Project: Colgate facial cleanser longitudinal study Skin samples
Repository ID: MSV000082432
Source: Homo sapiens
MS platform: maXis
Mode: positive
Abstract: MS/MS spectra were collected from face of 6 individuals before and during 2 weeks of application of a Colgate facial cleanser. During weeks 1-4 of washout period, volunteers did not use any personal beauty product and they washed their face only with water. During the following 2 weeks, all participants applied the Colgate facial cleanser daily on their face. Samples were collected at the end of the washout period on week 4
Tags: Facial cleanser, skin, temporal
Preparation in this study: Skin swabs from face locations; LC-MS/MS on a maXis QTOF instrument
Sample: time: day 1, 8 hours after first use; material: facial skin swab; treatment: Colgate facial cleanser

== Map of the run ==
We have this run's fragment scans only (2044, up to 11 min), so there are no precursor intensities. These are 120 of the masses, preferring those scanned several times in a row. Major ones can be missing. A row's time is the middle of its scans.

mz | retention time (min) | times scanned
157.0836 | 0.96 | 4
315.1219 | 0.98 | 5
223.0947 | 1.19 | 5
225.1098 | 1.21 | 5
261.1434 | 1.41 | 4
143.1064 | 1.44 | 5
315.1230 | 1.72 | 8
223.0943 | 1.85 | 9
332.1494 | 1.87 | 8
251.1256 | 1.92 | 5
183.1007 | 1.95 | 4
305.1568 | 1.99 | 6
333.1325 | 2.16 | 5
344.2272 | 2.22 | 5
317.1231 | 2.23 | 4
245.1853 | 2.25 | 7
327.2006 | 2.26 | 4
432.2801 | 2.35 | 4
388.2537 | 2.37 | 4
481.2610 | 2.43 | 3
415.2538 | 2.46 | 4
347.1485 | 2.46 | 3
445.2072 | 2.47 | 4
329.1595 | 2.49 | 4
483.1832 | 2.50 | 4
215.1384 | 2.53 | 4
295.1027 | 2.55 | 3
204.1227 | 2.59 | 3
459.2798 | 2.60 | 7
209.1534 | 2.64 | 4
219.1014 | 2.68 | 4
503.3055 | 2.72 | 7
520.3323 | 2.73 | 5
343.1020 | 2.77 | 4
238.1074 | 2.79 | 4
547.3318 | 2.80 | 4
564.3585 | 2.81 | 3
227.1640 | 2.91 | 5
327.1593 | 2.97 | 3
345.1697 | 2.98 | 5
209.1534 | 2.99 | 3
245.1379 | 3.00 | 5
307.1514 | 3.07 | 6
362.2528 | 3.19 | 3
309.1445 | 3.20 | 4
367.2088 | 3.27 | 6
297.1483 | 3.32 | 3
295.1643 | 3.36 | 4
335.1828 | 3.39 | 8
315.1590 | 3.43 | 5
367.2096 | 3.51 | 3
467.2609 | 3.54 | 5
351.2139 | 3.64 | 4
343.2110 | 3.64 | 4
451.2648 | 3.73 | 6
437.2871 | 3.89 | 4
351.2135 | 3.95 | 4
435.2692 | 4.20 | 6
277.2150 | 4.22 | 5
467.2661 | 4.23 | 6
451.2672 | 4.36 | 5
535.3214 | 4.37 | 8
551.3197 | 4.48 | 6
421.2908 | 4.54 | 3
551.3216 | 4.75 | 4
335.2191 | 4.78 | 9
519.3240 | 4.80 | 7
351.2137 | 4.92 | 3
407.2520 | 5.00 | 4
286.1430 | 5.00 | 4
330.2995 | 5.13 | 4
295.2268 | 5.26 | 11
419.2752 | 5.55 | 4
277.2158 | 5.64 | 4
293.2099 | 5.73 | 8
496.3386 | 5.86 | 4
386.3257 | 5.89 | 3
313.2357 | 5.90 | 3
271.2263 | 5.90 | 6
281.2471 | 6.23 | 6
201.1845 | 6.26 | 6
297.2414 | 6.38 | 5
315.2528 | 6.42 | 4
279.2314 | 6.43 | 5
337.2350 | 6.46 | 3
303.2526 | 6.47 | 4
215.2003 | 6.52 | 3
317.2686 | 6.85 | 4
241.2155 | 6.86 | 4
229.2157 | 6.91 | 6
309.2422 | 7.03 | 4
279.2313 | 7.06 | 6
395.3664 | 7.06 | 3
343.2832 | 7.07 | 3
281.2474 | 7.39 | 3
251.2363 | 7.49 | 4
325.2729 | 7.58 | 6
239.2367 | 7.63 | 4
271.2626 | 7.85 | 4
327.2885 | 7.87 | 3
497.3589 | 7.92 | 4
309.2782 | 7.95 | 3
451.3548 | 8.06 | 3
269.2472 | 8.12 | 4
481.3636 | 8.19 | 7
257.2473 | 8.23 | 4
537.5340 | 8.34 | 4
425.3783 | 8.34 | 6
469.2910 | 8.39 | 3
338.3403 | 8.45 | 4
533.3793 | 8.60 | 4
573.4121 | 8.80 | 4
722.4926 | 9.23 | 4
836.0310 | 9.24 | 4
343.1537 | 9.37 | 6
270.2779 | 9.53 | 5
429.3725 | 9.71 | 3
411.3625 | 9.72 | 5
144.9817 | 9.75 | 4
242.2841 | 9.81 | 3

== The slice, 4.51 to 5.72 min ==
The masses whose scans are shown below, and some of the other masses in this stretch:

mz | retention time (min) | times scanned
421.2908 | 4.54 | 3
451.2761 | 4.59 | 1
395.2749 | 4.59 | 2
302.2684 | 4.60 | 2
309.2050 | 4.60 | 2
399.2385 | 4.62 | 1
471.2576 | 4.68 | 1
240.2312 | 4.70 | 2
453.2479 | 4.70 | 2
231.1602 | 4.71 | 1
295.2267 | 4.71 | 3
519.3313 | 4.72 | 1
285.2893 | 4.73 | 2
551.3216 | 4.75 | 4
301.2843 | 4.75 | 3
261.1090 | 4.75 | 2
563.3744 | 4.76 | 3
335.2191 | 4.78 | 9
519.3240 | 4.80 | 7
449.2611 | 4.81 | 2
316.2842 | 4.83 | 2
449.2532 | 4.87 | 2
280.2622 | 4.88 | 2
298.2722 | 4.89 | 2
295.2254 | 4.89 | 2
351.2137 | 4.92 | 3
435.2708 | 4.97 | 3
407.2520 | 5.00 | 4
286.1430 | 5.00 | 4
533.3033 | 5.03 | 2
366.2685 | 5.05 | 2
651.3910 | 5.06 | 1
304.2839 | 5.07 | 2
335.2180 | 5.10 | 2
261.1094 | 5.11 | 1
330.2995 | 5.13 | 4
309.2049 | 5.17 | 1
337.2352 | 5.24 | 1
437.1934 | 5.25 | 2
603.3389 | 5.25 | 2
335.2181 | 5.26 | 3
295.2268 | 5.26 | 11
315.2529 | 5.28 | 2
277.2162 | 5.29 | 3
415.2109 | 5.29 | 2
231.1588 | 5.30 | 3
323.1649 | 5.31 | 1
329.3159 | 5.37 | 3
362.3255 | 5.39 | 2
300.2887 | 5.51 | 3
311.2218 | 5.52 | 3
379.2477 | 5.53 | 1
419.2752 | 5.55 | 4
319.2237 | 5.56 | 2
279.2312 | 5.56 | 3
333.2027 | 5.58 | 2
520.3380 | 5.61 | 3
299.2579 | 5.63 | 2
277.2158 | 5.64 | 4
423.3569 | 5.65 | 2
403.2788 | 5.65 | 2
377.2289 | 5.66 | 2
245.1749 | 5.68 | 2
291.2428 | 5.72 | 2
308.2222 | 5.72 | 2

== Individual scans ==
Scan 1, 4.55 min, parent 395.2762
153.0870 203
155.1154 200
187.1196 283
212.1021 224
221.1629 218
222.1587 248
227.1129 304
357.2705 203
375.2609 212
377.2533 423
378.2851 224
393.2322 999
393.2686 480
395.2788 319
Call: Tentative composition C23H39O5+. A better scan would help confirm this. Much of the strong signal is not assigned to this ion.

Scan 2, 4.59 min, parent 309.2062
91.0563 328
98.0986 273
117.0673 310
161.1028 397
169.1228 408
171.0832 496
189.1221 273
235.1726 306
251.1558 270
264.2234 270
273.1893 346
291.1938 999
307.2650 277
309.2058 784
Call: Tentative composition C18H29O4+. Much of the strong signal is not assigned to this ion.

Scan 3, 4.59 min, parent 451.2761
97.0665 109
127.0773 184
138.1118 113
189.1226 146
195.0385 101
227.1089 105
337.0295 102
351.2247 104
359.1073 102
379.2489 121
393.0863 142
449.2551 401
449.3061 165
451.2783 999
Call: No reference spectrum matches. Formula: undetermined.

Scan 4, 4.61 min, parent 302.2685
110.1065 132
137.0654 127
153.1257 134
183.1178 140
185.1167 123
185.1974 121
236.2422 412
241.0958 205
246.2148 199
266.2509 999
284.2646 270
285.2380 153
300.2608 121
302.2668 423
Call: Tentative composition C17H36NO3+.

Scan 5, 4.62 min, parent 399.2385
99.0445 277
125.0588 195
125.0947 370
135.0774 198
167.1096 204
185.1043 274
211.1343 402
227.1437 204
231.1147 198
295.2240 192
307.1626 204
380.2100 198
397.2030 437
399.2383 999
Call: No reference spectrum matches. Formula: undetermined.

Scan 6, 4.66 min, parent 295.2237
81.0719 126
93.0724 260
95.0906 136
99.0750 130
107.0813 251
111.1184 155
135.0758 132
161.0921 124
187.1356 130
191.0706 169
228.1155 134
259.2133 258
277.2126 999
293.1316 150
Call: Ion formula C18H31O3+; adduct and structure open. A better scan would help confirm this. Much of the strong signal is not assigned to this ion.

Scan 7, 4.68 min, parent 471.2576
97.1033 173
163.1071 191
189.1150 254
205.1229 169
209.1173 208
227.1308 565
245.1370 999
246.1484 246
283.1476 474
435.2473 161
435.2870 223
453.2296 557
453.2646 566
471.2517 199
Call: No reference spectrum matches. Formula: undetermined.

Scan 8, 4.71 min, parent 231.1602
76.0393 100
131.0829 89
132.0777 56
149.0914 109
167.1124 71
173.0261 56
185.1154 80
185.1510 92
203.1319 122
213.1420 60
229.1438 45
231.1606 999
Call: Ion formula C12H23O4+; adduct and structure open. A better scan would help confirm this.

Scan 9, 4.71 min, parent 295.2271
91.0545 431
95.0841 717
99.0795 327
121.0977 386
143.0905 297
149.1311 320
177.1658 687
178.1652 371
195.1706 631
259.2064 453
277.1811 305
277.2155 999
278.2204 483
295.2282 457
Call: Ion formula C18H31O3+; adduct and structure open. Much of the strong signal is not assigned to this ion.

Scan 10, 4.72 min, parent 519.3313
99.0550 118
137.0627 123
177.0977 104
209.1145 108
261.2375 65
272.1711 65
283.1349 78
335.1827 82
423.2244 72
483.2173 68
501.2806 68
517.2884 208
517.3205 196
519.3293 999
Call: Tentative composition C28H48NaO7+. A better scan would help confirm this.

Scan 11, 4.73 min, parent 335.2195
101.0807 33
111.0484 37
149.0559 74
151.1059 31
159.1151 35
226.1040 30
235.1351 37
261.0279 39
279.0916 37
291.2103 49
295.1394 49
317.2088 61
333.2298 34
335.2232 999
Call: Tentative composition C20H31O4+. A better scan would help confirm this.

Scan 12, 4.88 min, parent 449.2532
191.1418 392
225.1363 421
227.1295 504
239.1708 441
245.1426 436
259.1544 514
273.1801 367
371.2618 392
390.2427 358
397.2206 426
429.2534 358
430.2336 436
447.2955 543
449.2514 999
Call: Tentative composition C20H42NaO7S+. This spectrum alone may not be enough to confirm it.

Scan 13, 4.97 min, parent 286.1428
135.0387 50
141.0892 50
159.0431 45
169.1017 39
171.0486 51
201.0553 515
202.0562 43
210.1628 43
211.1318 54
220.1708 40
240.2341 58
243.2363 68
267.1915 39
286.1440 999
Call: Ion formula C17H20NO3+; adduct and structure open. Confidence 1.00. Likely class: Benzodioxoles.
Peak assignments:
- 159.0431 C10H7O2+ (C7H13NO lost)
- 169.1017 C13H13+ (C4H7NO3 lost)
- 201.0553 C12H9O3+ (C5H11N lost)
- 286.1440 C17H20NO3+ precursor

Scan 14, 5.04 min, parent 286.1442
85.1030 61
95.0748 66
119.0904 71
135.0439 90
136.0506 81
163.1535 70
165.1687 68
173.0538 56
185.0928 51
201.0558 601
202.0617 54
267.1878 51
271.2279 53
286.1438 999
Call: Ion formula C17H20NO3+; adduct and structure open. Confidence 0.98.
Peak assignments:
- 135.0439 C8H7O2+ (C9H13NO lost)
- 201.0558 C12H9O3+ (C5H11N lost)
- 286.1438 C17H20NO3+ precursor

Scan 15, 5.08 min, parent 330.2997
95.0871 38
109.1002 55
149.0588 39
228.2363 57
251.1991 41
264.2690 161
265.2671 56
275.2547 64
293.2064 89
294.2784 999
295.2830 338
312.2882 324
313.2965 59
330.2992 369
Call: C19H40NO3+; most likely C19H39NO3 as [M+H]+. No structure assigned. Confidence 0.91.
Peak assignments:
- 109.1002 C8H13+
- 264.2690 C18H34N+
- 294.2784 C19H36NO+ (2 H2O lost)
- 312.2882 C19H38NO2+ (H2O lost)
- 330.2992 C19H40NO3+ precursor

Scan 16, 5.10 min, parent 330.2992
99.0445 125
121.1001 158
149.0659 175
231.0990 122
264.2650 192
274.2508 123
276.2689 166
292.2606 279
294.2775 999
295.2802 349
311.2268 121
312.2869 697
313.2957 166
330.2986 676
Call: Ion formula C19H40NO3+; adduct and structure open. Confidence 0.96.
Peak assignments:
- 99.0445 C5H7O2+
- 121.1001 C9H13+
- 276.2689 C19H34N+ (3 H2O lost)
- 294.2775 C19H36NO+ (2 H2O lost)
- 312.2869 C19H38NO2+ (H2O lost)
- 330.2986 C19H40NO3+ precursor

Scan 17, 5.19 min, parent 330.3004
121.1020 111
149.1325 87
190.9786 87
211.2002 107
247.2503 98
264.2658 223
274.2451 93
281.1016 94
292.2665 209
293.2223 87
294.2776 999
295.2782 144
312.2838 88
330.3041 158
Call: Ion formula C19H40NO3+; adduct and structure open. Confidence 0.91.
Peak assignments:
- 121.1020 C9H13+
- 149.1325 C11H17+
- 294.2776 C19H36NO+ (2 H2O lost)

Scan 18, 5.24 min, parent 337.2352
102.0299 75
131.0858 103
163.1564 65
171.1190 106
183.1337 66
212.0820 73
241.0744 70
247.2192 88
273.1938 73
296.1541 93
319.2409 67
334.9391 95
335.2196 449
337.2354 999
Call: Tentative composition C20H33O4+. A better scan would help confirm this.

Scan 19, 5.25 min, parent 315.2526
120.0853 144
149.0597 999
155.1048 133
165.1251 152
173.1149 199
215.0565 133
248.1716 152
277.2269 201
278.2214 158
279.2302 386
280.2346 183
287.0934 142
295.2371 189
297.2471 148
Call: C18H35O4+; most likely C18H34O4 as [M+H]+. No structure assigned. Much of the strong signal is not assigned to this ion.

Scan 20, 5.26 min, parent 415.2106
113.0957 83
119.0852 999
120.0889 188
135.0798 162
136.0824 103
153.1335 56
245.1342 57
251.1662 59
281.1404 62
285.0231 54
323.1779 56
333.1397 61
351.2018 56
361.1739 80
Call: C24H31O6+; most likely C24H30O6 as [M+H]+. No structure assigned. Confidence 0.82.
Peak assignments:
- 113.0957 C7H13O+
- 119.0852 C9H11+
- 135.0798 C9H11O+

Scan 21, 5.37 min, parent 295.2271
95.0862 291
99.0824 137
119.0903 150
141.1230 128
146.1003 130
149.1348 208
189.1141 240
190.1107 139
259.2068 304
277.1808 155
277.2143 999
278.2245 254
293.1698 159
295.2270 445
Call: Ion formula C18H31O3+; adduct and structure open.

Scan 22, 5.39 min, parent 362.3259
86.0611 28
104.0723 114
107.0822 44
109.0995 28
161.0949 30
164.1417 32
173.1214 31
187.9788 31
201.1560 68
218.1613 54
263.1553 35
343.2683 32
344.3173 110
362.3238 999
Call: Tentative composition C20H44NO4+. A better scan would help confirm this.

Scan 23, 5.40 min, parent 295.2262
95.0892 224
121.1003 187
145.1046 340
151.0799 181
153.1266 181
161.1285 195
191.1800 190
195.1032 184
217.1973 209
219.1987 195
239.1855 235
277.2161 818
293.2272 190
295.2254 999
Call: Ion formula C18H31O3+; adduct and structure open. Much of the strong signal is not assigned to this ion.

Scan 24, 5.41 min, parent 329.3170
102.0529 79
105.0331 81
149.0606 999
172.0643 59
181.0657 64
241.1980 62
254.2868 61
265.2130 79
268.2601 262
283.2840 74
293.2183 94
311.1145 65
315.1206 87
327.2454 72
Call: Tentative composition C19H41N2O2+. A better scan would help confirm this.

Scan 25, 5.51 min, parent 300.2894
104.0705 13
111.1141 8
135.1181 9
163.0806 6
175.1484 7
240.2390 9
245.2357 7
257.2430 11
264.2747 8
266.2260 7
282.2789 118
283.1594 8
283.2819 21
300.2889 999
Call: C18H38NO2+; most likely C18H37NO2 as [M+H]+. No structure assigned. Confidence 0.90.
Peak assignments:
- 104.0705 C4H10NO2+ (C14H28 lost)
- 282.2789 C18H36NO+ (H2O lost)
- 300.2889 C18H38NO2+ precursor

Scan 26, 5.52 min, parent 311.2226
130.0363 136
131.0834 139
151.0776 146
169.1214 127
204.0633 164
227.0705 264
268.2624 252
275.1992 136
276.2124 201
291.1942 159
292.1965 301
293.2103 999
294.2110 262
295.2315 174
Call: Tentative composition C18H31O4+. Much of the strong signal is not assigned to this ion.

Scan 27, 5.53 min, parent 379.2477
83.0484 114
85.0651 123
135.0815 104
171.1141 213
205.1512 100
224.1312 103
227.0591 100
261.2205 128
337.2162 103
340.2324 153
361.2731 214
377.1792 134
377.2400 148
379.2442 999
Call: Tentative composition C20H36NaO5+. Another ion of the same compound would help confirm this.

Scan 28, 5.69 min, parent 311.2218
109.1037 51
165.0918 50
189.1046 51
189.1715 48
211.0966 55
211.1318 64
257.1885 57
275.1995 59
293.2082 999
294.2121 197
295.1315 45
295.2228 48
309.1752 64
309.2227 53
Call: C18H31O4+; most likely C18H30O4 as [M+H]+. No structure assigned. Confidence 0.91.
Peak assignments:
- 165.0918 C10H13O2+ (C8H18O2 lost)
- 211.0966 C11H15O4+ (C7H16 lost)
- 211.1318 C12H19O3+ (C6H12O lost)
- 257.1885 C18H25O+ (3 H2O lost)
- 275.1995 C18H27O2+ (2 H2O lost)
- 293.2082 C18H29O3+ (H2O lost)

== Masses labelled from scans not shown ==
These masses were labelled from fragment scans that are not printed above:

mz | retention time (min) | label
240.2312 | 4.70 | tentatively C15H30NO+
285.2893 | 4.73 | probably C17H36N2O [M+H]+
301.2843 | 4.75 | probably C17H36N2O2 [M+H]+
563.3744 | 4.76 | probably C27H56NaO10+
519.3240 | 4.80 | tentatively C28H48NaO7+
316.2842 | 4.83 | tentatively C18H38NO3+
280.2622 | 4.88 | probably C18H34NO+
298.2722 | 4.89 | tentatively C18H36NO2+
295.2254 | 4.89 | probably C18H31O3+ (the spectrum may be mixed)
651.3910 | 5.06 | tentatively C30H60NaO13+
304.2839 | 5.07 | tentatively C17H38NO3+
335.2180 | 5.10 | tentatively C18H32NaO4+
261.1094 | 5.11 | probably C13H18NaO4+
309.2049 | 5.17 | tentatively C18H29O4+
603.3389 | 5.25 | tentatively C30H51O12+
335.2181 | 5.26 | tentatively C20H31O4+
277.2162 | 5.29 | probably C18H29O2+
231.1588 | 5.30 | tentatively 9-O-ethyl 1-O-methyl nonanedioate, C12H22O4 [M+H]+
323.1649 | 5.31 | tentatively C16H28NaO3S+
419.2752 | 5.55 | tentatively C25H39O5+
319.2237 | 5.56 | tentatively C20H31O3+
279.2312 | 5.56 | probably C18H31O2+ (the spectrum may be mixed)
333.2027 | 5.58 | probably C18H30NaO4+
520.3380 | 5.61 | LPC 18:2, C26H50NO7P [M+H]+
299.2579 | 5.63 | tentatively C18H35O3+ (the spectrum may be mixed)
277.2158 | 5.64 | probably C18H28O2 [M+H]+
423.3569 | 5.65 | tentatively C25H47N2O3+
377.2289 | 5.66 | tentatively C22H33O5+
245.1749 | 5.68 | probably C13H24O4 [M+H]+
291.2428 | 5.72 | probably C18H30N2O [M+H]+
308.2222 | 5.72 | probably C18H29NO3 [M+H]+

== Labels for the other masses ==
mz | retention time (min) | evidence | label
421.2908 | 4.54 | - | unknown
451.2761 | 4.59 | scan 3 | unknown
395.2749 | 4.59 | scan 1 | tentatively C23H39O5+ (the spectrum may be mixed)
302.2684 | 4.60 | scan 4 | tentatively C17H36NO3+
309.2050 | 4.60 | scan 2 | tentatively C18H29O4+ (the spectrum may be mixed)
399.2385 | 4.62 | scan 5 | unknown
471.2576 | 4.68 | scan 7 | unknown
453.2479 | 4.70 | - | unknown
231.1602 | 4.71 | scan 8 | probably C12H23O4+
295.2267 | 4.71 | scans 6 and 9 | probably C18H31O3+ (the spectrum may be mixed)
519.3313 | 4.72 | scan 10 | tentatively C28H48NaO7+
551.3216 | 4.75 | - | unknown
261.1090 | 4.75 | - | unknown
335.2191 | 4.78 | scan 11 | tentatively C20H31O4+
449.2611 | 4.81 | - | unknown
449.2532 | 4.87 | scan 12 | tentatively C20H42NaO7S+
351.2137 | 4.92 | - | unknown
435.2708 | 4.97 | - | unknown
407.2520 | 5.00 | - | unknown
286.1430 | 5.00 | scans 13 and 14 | C17H20NO3+
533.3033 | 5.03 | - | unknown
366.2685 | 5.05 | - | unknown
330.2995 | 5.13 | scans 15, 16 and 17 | probably C19H39NO3 [M+H]+
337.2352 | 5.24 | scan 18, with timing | tentatively C20H33O4+, though it may just be [M+Na]+ of the molecule that gives 315.2529 (C18H34O4)
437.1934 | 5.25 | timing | probably [M+Na]+ of the molecule that gives 415.2109 (C24H30O6)
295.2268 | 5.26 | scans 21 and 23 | probably C18H31O3+
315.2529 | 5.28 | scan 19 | probably C18H34O4 [M+H]+ (the spectrum may be mixed)
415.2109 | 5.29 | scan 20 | probably C24H30O6 [M+H]+
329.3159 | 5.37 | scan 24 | tentatively C19H41N2O2+
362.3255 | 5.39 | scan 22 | tentatively C20H44NO4+
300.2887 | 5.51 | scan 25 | probably C18H37NO2 [M+H]+
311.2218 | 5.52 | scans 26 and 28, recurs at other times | probably C18H30O4 [M+H]+ (perhaps background, or a peak's tail)
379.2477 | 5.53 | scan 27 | tentatively C20H36NaO5+
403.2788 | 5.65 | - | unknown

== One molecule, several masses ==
- At 5.29 min, 2 masses probably come from one molecule, C24H30O6: 415.2109 [M+H]+ and 437.1934 [M+Na]+.